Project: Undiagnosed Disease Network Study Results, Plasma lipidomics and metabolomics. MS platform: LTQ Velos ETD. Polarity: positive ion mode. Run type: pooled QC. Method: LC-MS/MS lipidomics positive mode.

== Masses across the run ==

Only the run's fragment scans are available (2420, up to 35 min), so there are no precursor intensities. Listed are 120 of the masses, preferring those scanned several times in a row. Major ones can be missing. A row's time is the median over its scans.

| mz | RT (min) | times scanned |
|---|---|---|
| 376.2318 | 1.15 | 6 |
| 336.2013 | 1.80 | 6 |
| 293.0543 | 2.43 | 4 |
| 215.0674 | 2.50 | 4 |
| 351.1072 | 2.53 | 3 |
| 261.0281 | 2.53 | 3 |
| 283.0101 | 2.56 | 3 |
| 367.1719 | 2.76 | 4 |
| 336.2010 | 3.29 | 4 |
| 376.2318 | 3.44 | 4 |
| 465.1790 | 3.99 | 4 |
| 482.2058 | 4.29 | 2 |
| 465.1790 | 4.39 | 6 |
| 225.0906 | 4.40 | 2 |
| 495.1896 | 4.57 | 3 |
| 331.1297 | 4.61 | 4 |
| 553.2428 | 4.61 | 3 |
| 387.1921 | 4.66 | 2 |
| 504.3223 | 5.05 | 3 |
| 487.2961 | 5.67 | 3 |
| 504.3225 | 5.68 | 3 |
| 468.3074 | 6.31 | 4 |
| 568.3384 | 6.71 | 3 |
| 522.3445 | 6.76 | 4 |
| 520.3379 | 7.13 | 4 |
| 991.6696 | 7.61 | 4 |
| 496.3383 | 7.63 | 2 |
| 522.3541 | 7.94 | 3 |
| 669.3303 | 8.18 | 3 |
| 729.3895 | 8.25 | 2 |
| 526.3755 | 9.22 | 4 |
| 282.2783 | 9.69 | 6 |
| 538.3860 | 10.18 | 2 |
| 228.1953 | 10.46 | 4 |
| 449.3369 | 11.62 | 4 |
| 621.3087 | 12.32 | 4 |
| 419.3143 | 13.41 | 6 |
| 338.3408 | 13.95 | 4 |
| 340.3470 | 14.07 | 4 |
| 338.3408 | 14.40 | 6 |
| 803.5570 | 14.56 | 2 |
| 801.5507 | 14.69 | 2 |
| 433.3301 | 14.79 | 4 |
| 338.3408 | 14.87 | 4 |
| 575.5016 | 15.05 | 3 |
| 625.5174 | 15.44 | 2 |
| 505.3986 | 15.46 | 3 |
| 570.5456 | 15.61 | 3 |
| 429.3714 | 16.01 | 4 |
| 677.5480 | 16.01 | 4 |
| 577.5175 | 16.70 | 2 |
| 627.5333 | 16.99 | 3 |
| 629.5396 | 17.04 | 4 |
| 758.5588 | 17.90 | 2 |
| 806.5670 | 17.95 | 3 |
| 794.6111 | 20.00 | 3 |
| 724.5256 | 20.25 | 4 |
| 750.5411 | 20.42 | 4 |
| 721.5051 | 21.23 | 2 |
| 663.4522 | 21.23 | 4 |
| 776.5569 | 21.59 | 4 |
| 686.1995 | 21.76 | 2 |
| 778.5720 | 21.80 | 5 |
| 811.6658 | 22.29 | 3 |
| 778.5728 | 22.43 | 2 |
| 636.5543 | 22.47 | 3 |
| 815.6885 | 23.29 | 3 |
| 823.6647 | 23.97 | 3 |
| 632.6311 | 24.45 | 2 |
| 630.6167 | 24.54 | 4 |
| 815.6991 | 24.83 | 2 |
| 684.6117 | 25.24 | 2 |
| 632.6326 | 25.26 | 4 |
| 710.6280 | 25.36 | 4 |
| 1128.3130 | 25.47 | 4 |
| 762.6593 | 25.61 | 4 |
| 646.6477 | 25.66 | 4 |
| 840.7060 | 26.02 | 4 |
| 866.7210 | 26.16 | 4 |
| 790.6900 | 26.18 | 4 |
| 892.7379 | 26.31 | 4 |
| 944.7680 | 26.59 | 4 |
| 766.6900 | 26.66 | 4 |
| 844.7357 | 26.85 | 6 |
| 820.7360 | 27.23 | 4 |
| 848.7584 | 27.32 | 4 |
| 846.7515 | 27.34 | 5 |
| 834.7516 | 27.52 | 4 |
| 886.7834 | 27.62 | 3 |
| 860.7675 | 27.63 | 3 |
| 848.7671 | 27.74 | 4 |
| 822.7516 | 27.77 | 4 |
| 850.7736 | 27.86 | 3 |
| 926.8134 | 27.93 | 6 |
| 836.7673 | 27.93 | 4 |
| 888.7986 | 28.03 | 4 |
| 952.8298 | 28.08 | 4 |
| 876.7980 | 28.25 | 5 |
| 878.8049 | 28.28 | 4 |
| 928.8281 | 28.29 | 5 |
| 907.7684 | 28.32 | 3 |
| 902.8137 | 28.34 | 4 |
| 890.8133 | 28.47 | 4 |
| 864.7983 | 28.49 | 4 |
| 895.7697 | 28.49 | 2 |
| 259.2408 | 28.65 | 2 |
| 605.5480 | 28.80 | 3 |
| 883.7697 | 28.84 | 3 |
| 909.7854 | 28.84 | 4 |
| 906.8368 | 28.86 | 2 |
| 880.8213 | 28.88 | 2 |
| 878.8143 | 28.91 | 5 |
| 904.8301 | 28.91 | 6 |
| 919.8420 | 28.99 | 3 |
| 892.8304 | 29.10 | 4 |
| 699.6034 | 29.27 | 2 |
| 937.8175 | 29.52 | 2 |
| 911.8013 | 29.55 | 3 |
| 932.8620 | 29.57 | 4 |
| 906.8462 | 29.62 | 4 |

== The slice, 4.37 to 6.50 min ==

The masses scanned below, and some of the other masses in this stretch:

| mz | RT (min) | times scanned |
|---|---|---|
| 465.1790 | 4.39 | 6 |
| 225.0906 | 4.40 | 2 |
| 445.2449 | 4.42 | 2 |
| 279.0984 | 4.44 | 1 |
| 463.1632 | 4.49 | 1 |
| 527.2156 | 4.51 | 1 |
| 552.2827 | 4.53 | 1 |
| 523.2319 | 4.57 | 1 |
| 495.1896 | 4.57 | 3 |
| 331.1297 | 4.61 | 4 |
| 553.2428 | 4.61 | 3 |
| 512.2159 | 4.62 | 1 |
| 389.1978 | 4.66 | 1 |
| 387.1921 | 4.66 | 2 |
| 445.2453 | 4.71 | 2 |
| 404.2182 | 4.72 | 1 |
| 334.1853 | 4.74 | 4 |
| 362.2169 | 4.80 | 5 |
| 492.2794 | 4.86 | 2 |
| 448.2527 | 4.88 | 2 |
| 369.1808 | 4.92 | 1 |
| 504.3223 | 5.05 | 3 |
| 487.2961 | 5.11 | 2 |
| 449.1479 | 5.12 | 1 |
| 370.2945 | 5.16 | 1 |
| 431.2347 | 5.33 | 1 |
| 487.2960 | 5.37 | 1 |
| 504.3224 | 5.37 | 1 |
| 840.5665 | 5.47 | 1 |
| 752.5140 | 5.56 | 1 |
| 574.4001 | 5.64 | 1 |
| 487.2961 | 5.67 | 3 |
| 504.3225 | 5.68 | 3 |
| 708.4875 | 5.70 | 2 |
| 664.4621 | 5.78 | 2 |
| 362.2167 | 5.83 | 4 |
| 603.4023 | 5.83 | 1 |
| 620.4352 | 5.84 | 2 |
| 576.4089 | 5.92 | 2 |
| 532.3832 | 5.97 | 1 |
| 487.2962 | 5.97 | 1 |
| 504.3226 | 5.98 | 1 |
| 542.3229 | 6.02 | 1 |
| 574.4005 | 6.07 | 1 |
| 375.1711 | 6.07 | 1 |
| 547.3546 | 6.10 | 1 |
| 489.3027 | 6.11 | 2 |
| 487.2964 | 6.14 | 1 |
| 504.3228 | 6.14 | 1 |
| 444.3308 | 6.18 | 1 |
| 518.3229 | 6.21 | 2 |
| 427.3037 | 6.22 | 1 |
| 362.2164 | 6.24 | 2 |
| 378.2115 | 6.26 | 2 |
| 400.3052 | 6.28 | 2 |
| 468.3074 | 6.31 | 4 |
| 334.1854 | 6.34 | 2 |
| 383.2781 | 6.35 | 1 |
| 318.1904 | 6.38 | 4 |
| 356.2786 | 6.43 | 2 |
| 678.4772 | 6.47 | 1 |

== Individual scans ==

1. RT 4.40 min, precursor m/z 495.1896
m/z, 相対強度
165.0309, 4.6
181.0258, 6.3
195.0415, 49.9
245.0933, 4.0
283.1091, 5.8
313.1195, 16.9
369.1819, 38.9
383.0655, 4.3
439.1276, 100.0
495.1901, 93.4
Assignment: Losses from the precursor: C4H8 to 439.1276. Formula candidates: C21H37O9P2+ 0.85. The first would be C21H36O9P2 as [M+H]+. Assuming C21H37O9P2+: assigned ions: 439.1276 C17H29O9P2+, 383.0655 C13H21O9P2+, 369.1819 C19H30O5P+, 313.1195 C15H22O5P+, 283.1091 C14H20O4P+, 245.0933 C11H18O4P+, 195.0415 C6H12O5P+, 181.0258 C5H10O5P+, 165.0309 C5H10O4P+.

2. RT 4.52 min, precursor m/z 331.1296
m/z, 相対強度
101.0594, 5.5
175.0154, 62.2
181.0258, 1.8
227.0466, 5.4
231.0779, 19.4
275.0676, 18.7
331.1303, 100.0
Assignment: Tentative composition C15H24O6P+. (p = 0.50).
Assigned peaks: 101.0594 C5H9O2+; 175.0154 C6H8O4P+; 227.0466 C10H12O4P+; 231.0779 C10H16O4P+; 275.0676 C11H16O6P+ (loss of C4H8); 331.1303 C15H24O6P+ precursor
Possible structures for C15H23O6P [M+H]+ (probability): 0.15 CCCCOP(=O)(OCC1(CO)COC1)Oc1ccccc1 (in silico); 0.85 not listed

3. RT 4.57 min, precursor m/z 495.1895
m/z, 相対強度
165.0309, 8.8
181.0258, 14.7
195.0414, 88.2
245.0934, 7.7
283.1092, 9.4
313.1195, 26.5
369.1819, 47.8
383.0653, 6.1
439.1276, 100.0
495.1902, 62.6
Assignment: Losses from the precursor: C4H8 to 439.1276. Formula candidates: C21H37O9P2+ 0.85. The first would be C21H36O9P2 as [M+H]+. Assuming C21H37O9P2+: assigned ions: 439.1276 C17H29O9P2+, 383.0653 C13H21O9P2+, 369.1819 C19H30O5P+, 313.1195 C15H22O5P+, 283.1092 C14H20O4P+, 245.0934 C11H18O4P+, 195.0414 C6H12O5P+, 181.0258 C5H10O5P+, 165.0309 C5H10O4P+.

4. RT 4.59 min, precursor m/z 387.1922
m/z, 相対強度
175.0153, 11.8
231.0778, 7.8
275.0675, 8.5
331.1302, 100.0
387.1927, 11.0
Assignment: Tentative composition C22H23N6O+. Possibly formed in the source. (p = 0.70).
Assigned peaks: 331.1302 C18H15N6O+ (loss of C4H8); 387.1927 C22H23N6O+ precursor

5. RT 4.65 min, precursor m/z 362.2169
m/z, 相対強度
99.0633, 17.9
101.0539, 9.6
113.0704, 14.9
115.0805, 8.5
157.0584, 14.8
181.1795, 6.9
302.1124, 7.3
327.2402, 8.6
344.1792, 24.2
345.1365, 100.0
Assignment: Tentative composition C17H32NO7+. This scan alone may not settle the call. Much of the strong signal is not assigned to this ion.

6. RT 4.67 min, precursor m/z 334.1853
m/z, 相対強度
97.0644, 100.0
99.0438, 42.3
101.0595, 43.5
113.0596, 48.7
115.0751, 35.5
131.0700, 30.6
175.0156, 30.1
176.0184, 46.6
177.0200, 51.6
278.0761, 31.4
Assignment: The ion is C15H28NO7+. This scan alone may not settle the call. (p = 0.95).
Assigned peaks: 97.0644 C6H9O+; 99.0438 C5H7O2+; 101.0595 C5H9O2+; 113.0596 C6H9O2+; 115.0751 C6H11O2+; 131.0700 C6H11O3+; 176.0184 C5H6NO6+

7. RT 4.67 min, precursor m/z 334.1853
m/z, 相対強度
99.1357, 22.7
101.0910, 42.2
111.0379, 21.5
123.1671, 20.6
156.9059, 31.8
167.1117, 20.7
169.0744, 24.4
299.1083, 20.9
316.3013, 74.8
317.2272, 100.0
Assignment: The ion is C15H28NO7+. This scan alone may not settle the call. Much of the strong signal is not assigned to this ion.

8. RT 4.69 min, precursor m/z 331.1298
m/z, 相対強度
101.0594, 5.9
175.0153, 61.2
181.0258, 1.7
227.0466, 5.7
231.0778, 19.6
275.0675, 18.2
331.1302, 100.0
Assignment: Tentative composition C15H24O6P+. (p = 0.50).
Assigned peaks: 101.0594 C5H9O2+; 175.0153 C6H8O4P+; 227.0466 C10H12O4P+; 231.0778 C10H16O4P+; 275.0675 C11H16O6P+ (loss of C4H8); 331.1302 C15H24O6P+ precursor
Possible structures for C15H23O6P [M+H]+ (probability): 0.15 CCCCOP(=O)(OCC1(CO)COC1)Oc1ccccc1 (in silico); 0.85 not listed

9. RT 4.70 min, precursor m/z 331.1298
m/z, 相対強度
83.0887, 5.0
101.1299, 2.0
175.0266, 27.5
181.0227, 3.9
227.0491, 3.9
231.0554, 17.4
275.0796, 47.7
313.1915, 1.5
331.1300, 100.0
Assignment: Tentative composition C18H15N6O+. Possibly formed in the source. (p = 0.56).
Assigned peaks: 275.0796 C15H9N5O+•; 331.1300 C18H15N6O+ precursor

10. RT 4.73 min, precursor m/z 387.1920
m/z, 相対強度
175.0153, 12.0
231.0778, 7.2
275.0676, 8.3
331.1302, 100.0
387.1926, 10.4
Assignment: Losses from the precursor: C4H8 to 331.1302. Formula candidates: C19H32O6P+ 0.58; C24H28NaO3+ 0.09. Assuming C19H32O6P+: fragment formulas: 331.1302 C15H24O6P+, 275.0676 C11H16O6P+, 231.0778 C10H16O4P+, 175.0153 C6H8O4P+.

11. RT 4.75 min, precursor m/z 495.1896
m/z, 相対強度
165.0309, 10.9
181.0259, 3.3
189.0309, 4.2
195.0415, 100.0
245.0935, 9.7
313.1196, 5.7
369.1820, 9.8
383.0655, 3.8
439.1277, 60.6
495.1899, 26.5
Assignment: Losses from the precursor: C4H8 to 439.1277. Formula candidates: C21H37O9P2+ 0.86. The first would be C21H36O9P2 as [M+H]+. Assuming C21H37O9P2+: peaks explained: 439.1277 C17H29O9P2+, 369.1820 C19H30O5P+, 313.1196 C15H22O5P+, 245.0935 C11H18O4P+, 195.0415 C6H12O5P+, 189.0309 C7H10O4P+, 165.0309 C5H10O4P+.

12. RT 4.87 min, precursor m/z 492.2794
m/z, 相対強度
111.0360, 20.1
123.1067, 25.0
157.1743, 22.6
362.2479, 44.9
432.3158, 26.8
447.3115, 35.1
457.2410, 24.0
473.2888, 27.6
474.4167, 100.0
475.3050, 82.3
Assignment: The ion is C23H42NO10+. This scan alone may not settle the call.

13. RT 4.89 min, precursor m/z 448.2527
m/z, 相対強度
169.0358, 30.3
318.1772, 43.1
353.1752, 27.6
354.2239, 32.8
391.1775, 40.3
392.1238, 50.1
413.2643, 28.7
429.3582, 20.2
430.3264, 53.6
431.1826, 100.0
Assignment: Not annotated.

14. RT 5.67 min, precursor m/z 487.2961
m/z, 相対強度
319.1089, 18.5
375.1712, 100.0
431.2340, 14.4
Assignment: [M+H]+ of C29H43O4P; best candidate, uncertain: CC(C)(C)c1cc2c(c(C(C)(C)C)c1)OP(=O)(O)Oc1c(cc(C(C)(C)C)cc1C(C)(C)C)C2. (p = 0.54). Class: Organic phosphoric acids and derivatives.
Assigned peaks: 319.1089 C17H20O4P+; 375.1712 C21H28O4P+; 431.2340 C25H36O4P+ (loss of C4H8)
Possible structures for C29H43O4P [M+H]+ (probability): 0.54 CC(C)(C)c1cc2c(c(C(C)(C)C)c1)OP(=O)(O)Oc1c(cc(C(C)(C)C)cc1C(C)(C)C)C2; 0.04 CC(C)(C)c1ccc2c(C(C)(C)C)c1Cc1c(C(C)(C)C)ccc(c1C(C)(C)C)OP(=O)(O)O2; 0.04 COP1(=O)Oc2c(cc(C(C)(C)C)cc2C(C)(C)C)-c2cc(C(C)(C)C)cc(C(C)(C)C)c2O1; 0.04 CC(C)(C)c1cc2c(c(C(C)(C)C)c1)Cc1c(cc(C(C)(C)C)cc1C(C)(C)C)OP(=O)(O)O2; 0.34 not listed

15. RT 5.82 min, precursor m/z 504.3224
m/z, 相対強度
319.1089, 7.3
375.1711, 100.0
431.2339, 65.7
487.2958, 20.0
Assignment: Appears at about the same time as scan 14, and together they fit one molecule, C29H43O4P, as [M+H]+ there and [M+NH4]+ here. So this ion is probably C29H47NO4P+.
Assigned peaks: 319.1089 C17H20O4P+; 375.1711 C21H28O4P+; 431.2339 C25H36O4P+ (loss of C4H11N); 487.2958 C29H44O4P+ (loss of NH3)
Possible structures for C29H43O4P [M+NH4]+ (probability): 0.47 CC(C)(C)c1cc2c(c(C(C)(C)C)c1)OP(=O)(O)Oc1c(cc(C(C)(C)C)cc1C(C)(C)C)C2; 0.53 not listed

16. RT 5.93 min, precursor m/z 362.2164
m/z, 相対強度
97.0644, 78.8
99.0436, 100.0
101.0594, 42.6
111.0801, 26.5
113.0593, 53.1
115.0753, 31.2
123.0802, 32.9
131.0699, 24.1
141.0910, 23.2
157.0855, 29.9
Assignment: C17H32NO7+; most likely C17H28O7 as [M+NH4]+. No structure assigned. (p = 0.80).
Assigned peaks: 97.0644 C6H9O+; 99.0436 C5H7O2+; 101.0594 C5H9O2+; 111.0801 C7H11O+; 113.0593 C6H9O2+; 115.0753 C6H11O2+; 123.0802 C8H11O+; 131.0699 C6H11O3+; 141.0910 C8H13O2+; 157.0855 C8H13O3+

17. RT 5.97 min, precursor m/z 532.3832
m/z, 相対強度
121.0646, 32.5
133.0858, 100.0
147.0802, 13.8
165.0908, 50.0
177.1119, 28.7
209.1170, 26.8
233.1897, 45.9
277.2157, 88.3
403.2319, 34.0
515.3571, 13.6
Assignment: Likely CC(C)(C)CC(C)(C)c1ccc(OCCOCCOCCOCCOCCOCCOCCO)cc1 (C28H50O8, [M+NH4]+). (p = 0.73). Class: Benzene and substituted derivatives.
Assigned peaks: 121.0646 C8H9O+; 147.0802 C10H11O+; 165.0908 C10H13O2+; 209.1170 C12H17O3+; 233.1897 C16H25O+; 277.2157 C18H29O2+; 403.2319 C20H35O8+; 515.3571 C28H51O8+ (loss of NH3)
Possible structures for C28H50O8 [M+NH4]+ (probability): 0.73 CC(C)(C)CC(C)(C)c1ccc(OCCOCCOCCOCCOCCOCCOCCO)cc1; 0.27 not listed

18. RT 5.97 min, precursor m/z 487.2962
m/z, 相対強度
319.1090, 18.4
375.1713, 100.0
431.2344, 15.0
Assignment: [M+H]+ of C29H43O4P; best candidate, uncertain: CC(C)(C)c1cc2c(c(C(C)(C)C)c1)OP(=O)(O)Oc1c(cc(C(C)(C)C)cc1C(C)(C)C)C2. (p = 0.54).
Assigned peaks: 319.1090 C17H20O4P+; 375.1713 C21H28O4P+; 431.2344 C25H36O4P+ (loss of C4H8)
Possible structures for C29H43O4P [M+H]+ (probability): 0.54 CC(C)(C)c1cc2c(c(C(C)(C)C)c1)OP(=O)(O)Oc1c(cc(C(C)(C)C)cc1C(C)(C)C)C2; 0.04 CC(C)(C)c1ccc2c(C(C)(C)C)c1Cc1c(C(C)(C)C)ccc(c1C(C)(C)C)OP(=O)(O)O2; 0.04 COP1(=O)Oc2c(cc(C(C)(C)C)cc2C(C)(C)C)-c2cc(C(C)(C)C)cc(C(C)(C)C)c2O1; 0.04 CC(C)(C)c1cc2c(c(C(C)(C)C)c1)Cc1c(cc(C(C)(C)C)cc1C(C)(C)C)OP(=O)(O)O2; 0.34 not listed

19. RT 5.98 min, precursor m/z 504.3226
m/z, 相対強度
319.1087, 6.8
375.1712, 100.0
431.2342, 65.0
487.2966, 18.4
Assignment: Appears at about the same time as scan 18, and the two masses fit one molecule, C29H43O4P, as [M+H]+ there and [M+NH4]+ here. So this ion is probably C29H47NO4P+.
Assigned peaks: 319.1087 C17H20O4P+; 375.1712 C21H28O4P+; 431.2342 C25H36O4P+ (loss of C4H11N); 487.2966 C29H44O4P+ (loss of NH3)
Possible structures for C29H43O4P [M+NH4]+ (probability): 0.47 CC(C)(C)c1cc2c(c(C(C)(C)C)c1)OP(=O)(O)Oc1c(cc(C(C)(C)C)cc1C(C)(C)C)C2; 0.53 not listed

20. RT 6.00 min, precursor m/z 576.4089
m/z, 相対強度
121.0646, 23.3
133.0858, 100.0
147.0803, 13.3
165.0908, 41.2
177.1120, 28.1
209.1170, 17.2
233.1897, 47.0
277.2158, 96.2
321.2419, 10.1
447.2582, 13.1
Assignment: [M+NH4]+ of C30H54O9; best candidate, uncertain: Anapoe-X-114, CC(C)(C)CC(C)(C)c1ccc(OCCOCCOCCOCCOCCOCCOCCOCCO)cc1. (p = 0.61). Class: Benzene and substituted derivatives.
Assigned peaks: 121.0646 C8H9O+; 133.0858 C6H13O3+; 147.0803 C10H11O+; 165.0908 C10H13O2+; 177.1120 C8H17O4+; 209.1170 C12H17O3+; 233.1897 C16H25O+; 277.2158 C18H29O2+; 447.2582 C22H39O9+
Possible structures for C30H54O9 [M+NH4]+ (probability): 0.61 Anapoe-X-114, CC(C)(C)CC(C)(C)c1ccc(OCCOCCOCCOCCOCCOCCOCCOCCO)cc1; 0.39 not listed

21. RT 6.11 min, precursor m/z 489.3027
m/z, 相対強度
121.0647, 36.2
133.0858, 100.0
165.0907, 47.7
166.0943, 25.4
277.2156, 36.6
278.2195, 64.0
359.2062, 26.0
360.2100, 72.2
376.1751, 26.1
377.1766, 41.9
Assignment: Tentative composition C29H44O4P+. What was isolated is the M+2 isotope of that ion.

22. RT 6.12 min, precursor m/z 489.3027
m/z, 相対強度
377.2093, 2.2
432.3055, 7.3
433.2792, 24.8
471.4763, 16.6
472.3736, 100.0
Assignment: Tentative composition C29H44O4P+. What was isolated is the M+2 isotope of that ion.

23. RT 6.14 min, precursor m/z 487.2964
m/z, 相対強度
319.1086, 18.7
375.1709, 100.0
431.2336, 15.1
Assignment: [M+H]+ of C29H43O4P; best candidate, uncertain: CC(C)(C)c1cc2c(c(C(C)(C)C)c1)OP(=O)(O)Oc1c(cc(C(C)(C)C)cc1C(C)(C)C)C2. (p = 0.54). Class: Organic phosphoric acids and derivatives.
Assigned peaks: 319.1086 C17H20O4P+; 375.1709 C21H28O4P+; 431.2336 C25H36O4P+ (loss of C4H8)
Possible structures for C29H43O4P [M+H]+ (probability): 0.54 CC(C)(C)c1cc2c(c(C(C)(C)C)c1)OP(=O)(O)Oc1c(cc(C(C)(C)C)cc1C(C)(C)C)C2; 0.04 CC(C)(C)c1ccc2c(C(C)(C)C)c1Cc1c(C(C)(C)C)ccc(c1C(C)(C)C)OP(=O)(O)O2; 0.04 COP1(=O)Oc2c(cc(C(C)(C)C)cc2C(C)(C)C)-c2cc(C(C)(C)C)cc(C(C)(C)C)c2O1; 0.04 CC(C)(C)c1cc2c(c(C(C)(C)C)c1)Cc1c(cc(C(C)(C)C)cc1C(C)(C)C)OP(=O)(O)O2; 0.34 not listed

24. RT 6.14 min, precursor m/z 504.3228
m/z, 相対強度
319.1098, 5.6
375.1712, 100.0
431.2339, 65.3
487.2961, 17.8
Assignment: Comes out with scan 23, and together they fit one molecule, C29H43O4P, as [M+H]+ there and [M+NH4]+ here. So this ion is probably C29H47NO4P+.
Assigned peaks: 319.1098 C17H20O4P+; 375.1712 C21H28O4P+; 431.2339 C25H36O4P+ (loss of C4H11N); 487.2961 C29H44O4P+ (loss of NH3)
Possible structures for C29H43O4P [M+NH4]+ (probability): 0.47 CC(C)(C)c1cc2c(c(C(C)(C)C)c1)OP(=O)(O)Oc1c(cc(C(C)(C)C)cc1C(C)(C)C)C2; 0.53 not listed

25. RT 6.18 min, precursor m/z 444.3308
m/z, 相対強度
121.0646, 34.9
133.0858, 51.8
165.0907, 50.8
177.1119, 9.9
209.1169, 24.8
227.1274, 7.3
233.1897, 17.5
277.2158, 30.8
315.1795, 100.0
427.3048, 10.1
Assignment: Likely CC(C)(C)CC(C)(C)c1ccc(OCCOCCOCCOCCOCCO)cc1 (C24H42O6, [M+NH4]+). (p = 0.71). Class: Benzene and substituted derivatives.
Assigned peaks: 121.0646 C8H9O+; 165.0907 C10H13O2+; 209.1169 C12H17O3+; 227.1274 C12H19O4+; 233.1897 C16H25O+; 315.1795 C16H27O6+; 427.3048 C24H43O6+ (loss of NH3)
Possible structures for C24H42O6 [M+NH4]+ (probability): 0.71 CC(C)(C)CC(C)(C)c1ccc(OCCOCCOCCOCCOCCO)cc1; 0.04 CCCCCC(C)(C)c1ccc(OCCOCCOCCOCCOCCO)cc1; 0.25 not listed

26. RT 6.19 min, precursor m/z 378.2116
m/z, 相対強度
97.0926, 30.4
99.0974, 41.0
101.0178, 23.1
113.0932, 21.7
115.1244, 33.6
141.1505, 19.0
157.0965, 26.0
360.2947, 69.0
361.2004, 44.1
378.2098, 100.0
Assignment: Unassigned.

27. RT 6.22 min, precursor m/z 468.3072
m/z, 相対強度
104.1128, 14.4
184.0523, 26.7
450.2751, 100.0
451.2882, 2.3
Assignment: Tentative composition C22H47NO7P+. (p = 0.57)

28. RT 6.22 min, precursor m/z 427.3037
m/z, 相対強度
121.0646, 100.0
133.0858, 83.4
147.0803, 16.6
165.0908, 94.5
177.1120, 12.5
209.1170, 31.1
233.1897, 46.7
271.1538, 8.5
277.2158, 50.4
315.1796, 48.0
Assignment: Elutes with scan 25, and the two masses fit one molecule, C24H42O6, as [M+NH4]+ there and [M+H]+ here. [M+H]+ of C24H42O6; best candidate, uncertain: CC(C)(C)CC(C)(C)c1ccc(OCCOCCOCCOCCOCCO)cc1. (p = 0.69). Class: Benzene and substituted derivatives.
Assigned peaks: 121.0646 C8H9O+; 147.0803 C10H11O+; 165.0908 C10H13O2+; 209.1170 C12H17O3+; 233.1897 C16H25O+; 271.1538 C14H23O5+; 277.2158 C18H29O2+; 315.1796 C16H27O6+
Possible structures for C24H42O6 [M+H]+ (probability): 0.69 CC(C)(C)CC(C)(C)c1ccc(OCCOCCOCCOCCOCCO)cc1; 0.04 CCCCCC(C)(C)c1ccc(OCCOCCOCCOCCOCCO)cc1; 0.27 not listed

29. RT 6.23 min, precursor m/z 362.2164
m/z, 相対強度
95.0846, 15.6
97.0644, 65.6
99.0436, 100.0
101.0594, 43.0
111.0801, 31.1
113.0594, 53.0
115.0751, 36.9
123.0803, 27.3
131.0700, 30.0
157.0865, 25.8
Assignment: C17H32NO7+; most likely C17H28O7 as [M+NH4]+. No structure assigned. (p = 0.79).
Assigned peaks: 95.0846 C7H11+; 97.0644 C6H9O+; 99.0436 C5H7O2+; 101.0594 C5H9O2+; 111.0801 C7H11O+; 113.0594 C6H9O2+; 115.0751 C6H11O2+; 123.0803 C8H11O+; 131.0700 C6H11O3+; 157.0865 C8H13O3+

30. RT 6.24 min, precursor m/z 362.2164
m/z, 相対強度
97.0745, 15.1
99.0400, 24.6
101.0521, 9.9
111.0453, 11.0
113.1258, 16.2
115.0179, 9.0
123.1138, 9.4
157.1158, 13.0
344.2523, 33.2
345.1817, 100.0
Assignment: The ion is C17H32NO7+. This scan alone may not settle the call.

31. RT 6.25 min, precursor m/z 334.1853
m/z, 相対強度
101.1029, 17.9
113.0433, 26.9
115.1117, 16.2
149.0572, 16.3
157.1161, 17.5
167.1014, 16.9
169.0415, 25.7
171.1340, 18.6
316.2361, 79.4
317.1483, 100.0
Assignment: The ion is C15H28NO7+. This scan alone may not settle the call.

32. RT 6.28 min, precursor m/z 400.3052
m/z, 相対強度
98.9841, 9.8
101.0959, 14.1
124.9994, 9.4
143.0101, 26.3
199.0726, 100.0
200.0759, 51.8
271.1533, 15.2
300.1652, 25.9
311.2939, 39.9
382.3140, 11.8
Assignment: Tentative composition C22H42NO5+. This scan alone may not settle the call.

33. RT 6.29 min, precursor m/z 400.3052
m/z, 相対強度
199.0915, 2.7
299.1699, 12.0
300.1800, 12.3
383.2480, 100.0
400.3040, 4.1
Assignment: The ion is C22H42NO5+. This scan alone may not settle the call. Much of the strong signal is not assigned to this ion.

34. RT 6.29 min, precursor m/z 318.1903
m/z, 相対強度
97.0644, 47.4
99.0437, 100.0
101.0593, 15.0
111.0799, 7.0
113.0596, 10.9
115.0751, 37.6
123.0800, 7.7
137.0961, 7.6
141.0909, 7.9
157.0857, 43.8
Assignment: C15H28NO6+; most likely C15H24O6 as [M+NH4]+. No structure assigned. (p = 0.87).
Assigned peaks: 97.0644 C6H9O+; 99.0437 C5H7O2+; 101.0593 C5H9O2+; 111.0799 C7H11O+; 113.0596 C6H9O2+; 115.0751 C6H11O2+; 123.0800 C8H11O+; 137.0961 C9H13O+; 141.0909 C8H13O2+; 157.0857 C8H13O3+
Possible structures for C15H24O6 [M+NH4]+ (probability): 0.11 CC=COC1C(C2COC(C)(C)O2)OC2OC(C)(C)OC21; 0.89 not listed

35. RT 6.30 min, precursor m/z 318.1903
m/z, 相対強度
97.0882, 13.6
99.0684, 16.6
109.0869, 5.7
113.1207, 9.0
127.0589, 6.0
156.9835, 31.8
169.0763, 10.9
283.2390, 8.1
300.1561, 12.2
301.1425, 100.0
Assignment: The ion is C15H28NO6+. This scan alone may not settle the call. Much of the strong signal is not assigned to this ion.

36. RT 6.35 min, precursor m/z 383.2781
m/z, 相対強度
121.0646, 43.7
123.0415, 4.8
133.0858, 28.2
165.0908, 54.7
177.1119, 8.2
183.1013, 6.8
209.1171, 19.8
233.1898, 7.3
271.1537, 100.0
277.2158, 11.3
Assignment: Likely Triton X-45(n=4), CC(C)(C)CC(C)(C)c1ccc(OCCOCCOCCOCCO)cc1 (C22H38O5, [M+H]+). (p = 0.74). Class: Benzene and substituted derivatives.
Assigned peaks: 121.0646 C8H9O+; 165.0908 C10H13O2+; 183.1013 C10H15O3+; 209.1171 C12H17O3+; 233.1898 C16H25O+; 271.1537 C14H23O5+; 277.2158 C18H29O2+
Possible structures for C22H38O5 [M+H]+ (probability): 0.74 Triton X-45(n=4), CC(C)(C)CC(C)(C)c1ccc(OCCOCCOCCOCCO)cc1; 0.26 not listed

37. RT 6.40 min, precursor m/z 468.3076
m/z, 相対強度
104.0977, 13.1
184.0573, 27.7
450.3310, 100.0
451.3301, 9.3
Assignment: The ion is C22H47NO7P+. This scan alone may not settle the call. Much of the strong signal is not assigned to this ion.

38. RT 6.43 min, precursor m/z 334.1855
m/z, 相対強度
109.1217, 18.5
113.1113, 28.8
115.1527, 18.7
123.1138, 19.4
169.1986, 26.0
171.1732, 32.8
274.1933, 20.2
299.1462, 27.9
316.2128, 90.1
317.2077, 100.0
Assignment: The ion is C15H28NO7+. This scan alone may not settle the call.

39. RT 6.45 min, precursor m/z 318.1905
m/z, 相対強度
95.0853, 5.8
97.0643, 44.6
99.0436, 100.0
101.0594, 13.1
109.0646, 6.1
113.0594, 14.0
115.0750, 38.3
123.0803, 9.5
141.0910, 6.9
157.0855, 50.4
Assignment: C15H28NO6+; most likely C15H24O6 as [M+NH4]+. No structure assigned. (p = 0.87).
Assigned peaks: 95.0853 C7H11+; 97.0643 C6H9O+; 99.0436 C5H7O2+; 101.0594 C5H9O2+; 109.0646 C7H9O+; 113.0594 C6H9O2+; 115.0750 C6H11O2+; 123.0803 C8H11O+; 141.0910 C8H13O2+; 157.0855 C8H13O3+
Possible structures for C15H24O6 [M+NH4]+ (probability): 0.11 CC=COC1C(C2COC(C)(C)O2)OC2OC(C)(C)OC21; 0.89 not listed

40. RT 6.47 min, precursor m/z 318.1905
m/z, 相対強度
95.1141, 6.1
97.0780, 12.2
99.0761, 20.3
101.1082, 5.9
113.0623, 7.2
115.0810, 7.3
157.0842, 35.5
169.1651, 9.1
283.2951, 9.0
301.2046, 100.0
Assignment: The ion is C15H28NO6+. This scan alone may not settle the call. Much of the strong signal is not assigned to this ion.

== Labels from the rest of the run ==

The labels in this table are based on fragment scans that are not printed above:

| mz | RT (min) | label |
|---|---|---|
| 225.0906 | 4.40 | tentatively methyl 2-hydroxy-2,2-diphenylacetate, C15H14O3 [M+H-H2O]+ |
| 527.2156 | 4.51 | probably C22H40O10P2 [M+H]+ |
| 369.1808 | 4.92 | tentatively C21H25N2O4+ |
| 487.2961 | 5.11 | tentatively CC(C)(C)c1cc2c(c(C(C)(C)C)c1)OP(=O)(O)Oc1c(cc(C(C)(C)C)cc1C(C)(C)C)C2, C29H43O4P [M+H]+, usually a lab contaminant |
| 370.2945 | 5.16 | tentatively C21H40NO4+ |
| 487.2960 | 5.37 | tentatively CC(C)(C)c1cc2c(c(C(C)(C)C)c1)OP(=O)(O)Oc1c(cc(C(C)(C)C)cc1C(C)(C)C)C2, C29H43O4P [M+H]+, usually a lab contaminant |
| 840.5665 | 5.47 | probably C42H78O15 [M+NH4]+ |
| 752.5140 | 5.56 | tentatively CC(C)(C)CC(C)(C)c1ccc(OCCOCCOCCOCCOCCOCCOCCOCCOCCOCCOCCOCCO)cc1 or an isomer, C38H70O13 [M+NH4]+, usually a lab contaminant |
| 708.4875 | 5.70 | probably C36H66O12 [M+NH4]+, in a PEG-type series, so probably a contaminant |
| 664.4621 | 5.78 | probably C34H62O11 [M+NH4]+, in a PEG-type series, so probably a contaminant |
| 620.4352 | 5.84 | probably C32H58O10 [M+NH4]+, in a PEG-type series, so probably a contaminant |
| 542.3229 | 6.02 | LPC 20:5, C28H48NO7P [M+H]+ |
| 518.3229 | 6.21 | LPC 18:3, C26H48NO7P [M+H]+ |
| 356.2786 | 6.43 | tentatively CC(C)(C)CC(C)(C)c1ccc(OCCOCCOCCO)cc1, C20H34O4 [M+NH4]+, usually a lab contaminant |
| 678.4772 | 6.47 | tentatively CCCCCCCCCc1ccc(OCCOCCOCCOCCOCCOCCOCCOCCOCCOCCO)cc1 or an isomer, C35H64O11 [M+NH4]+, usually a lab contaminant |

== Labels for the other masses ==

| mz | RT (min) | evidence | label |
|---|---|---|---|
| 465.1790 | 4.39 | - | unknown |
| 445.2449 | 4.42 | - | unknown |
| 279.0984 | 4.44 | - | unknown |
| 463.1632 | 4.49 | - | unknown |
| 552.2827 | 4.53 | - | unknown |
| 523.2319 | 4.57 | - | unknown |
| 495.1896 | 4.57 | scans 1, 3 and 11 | unknown |
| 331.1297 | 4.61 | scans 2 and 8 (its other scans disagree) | tentatively C15H24O6P+ |
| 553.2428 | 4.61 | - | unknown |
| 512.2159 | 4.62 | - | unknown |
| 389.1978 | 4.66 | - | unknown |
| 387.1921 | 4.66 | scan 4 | tentatively C22H23N6O+ |
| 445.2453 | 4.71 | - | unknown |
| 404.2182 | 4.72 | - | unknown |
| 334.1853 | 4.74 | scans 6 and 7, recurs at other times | probably C15H28NO7+ (perhaps background, or a peak's tail) |
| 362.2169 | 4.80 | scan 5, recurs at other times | tentatively C17H32NO7+ (the spectrum may be mixed) (perhaps background, or a peak's tail) |
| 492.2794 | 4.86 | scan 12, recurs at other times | probably C23H42NO10+ (perhaps background, or a peak's tail) |
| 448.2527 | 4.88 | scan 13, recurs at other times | unknown (perhaps background, or a peak's tail) |
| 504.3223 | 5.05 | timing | probably [M+NH4]+ of the molecule that gives 487.2961 (C29H43O4P), usually a lab contaminant |
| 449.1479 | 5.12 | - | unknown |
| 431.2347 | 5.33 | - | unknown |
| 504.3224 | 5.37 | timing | probably [M+NH4]+ of the molecule that gives 487.2960 (C29H43O4P), usually a lab contaminant |
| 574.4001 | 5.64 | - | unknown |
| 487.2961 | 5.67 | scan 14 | tentatively CC(C)(C)c1cc2c(c(C(C)(C)C)c1)OP(=O)(O)Oc1c(cc(C(C)(C)C)cc1C(C)(C)C)C2, C29H43O4P [M+H]+, usually a lab contaminant |
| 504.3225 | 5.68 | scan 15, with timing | probably [M+NH4]+ of the molecule that gives 487.2961 (C29H43O4P), usually a lab contaminant |
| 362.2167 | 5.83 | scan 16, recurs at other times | probably C17H28O7 [M+NH4]+ (perhaps background, or a peak's tail) |
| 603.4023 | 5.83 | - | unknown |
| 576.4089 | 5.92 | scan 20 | tentatively Anapoe-X-114, C30H54O9 [M+NH4]+, usually a lab contaminant |
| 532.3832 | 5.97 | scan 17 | likely CC(C)(C)CC(C)(C)c1ccc(OCCOCCOCCOCCOCCOCCOCCO)cc1, C28H50O8 [M+NH4]+, usually a lab contaminant |
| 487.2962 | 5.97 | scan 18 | tentatively CC(C)(C)c1cc2c(c(C(C)(C)C)c1)OP(=O)(O)Oc1c(cc(C(C)(C)C)cc1C(C)(C)C)C2, C29H43O4P [M+H]+, usually a lab contaminant |
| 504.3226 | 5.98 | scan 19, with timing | probably [M+NH4]+ of the molecule that gives 487.2962 (C29H43O4P), usually a lab contaminant |
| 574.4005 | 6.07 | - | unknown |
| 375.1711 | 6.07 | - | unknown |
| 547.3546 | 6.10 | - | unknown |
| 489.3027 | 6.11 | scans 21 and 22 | perhaps an isotope peak of C29H44O4P+ |
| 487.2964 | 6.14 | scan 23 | tentatively CC(C)(C)c1cc2c(c(C(C)(C)C)c1)OP(=O)(O)Oc1c(cc(C(C)(C)C)cc1C(C)(C)C)C2, C29H43O4P [M+H]+, usually a lab contaminant |
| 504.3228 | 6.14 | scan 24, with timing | probably [M+NH4]+ of the molecule that gives 487.2964 (C29H43O4P), usually a lab contaminant |
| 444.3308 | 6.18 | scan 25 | likely CC(C)(C)CC(C)(C)c1ccc(OCCOCCOCCOCCOCCO)cc1, C24H42O6 [M+NH4]+, usually a lab contaminant |
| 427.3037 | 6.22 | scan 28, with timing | probably [M+H]+ of the molecule that gives 444.3308 (likely CC(C)(C)CC(C)(C)c1ccc(OCCOCCOCCOCCOCCO)cc1), usually a lab contaminant |
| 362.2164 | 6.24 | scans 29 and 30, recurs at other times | probably C17H28O7 [M+NH4]+ (perhaps background, or a peak's tail) |
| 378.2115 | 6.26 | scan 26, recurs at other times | unknown (perhaps background, or a peak's tail) |
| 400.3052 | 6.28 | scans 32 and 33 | tentatively C22H42NO5+ |
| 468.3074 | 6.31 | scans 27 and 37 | tentatively C22H47NO7P+ |
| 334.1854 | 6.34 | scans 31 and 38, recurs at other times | probably C15H28NO7+ (perhaps background, or a peak's tail) |
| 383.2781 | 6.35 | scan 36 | likely Triton X-45(n=4), C22H38O5 [M+H]+, usually a lab contaminant |
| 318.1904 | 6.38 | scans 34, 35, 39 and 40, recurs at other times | probably C15H24O6 [M+NH4]+ (perhaps background, or a peak's tail) |

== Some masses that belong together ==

- At 5.11 min, 2 masses probably come from one molecule, tentatively CC(C)(C)c1cc2c(c(C(C)(C)C)c1)OP(=O)(O)Oc1c(cc(C(C)(C)C)cc1C(C)(C)C)C2 (C29H43O4P), usually a lab contaminant: 487.2961 [M+H]+ and 504.3223 [M+NH4]+.
- At 5.37 min, 2 masses probably come from one molecule, tentatively CC(C)(C)c1cc2c(c(C(C)(C)C)c1)OP(=O)(O)Oc1c(cc(C(C)(C)C)cc1C(C)(C)C)C2 (C29H43O4P), usually a lab contaminant: 487.2960 [M+H]+ and 504.3224 [M+NH4]+.
- At 5.67 min, 2 masses probably come from one molecule, tentatively CC(C)(C)c1cc2c(c(C(C)(C)C)c1)OP(=O)(O)Oc1c(cc(C(C)(C)C)cc1C(C)(C)C)C2 (C29H43O4P), usually a lab contaminant: 487.2961 [M+H]+ and 504.3225 [M+NH4]+.
- At 5.97 min, 2 masses probably come from one molecule, tentatively CC(C)(C)c1cc2c(c(C(C)(C)C)c1)OP(=O)(O)Oc1c(cc(C(C)(C)C)cc1C(C)(C)C)C2 (C29H43O4P), usually a lab contaminant: 487.2962 [M+H]+ and 504.3226 [M+NH4]+.
- At 6.14 min, 2 masses probably come from one molecule, tentatively CC(C)(C)c1cc2c(c(C(C)(C)C)c1)OP(=O)(O)Oc1c(cc(C(C)(C)C)cc1C(C)(C)C)C2 (C29H43O4P), usually a lab contaminant: 487.2964 [M+H]+ and 504.3228 [M+NH4]+.
- At 6.18 min, 2 masses probably come from one molecule, likely CC(C)(C)CC(C)(C)c1ccc(OCCOCCOCCOCCOCCO)cc1 (C24H42O6), usually a lab contaminant: 444.3308 [M+NH4]+ and 427.3037 [M+H]+.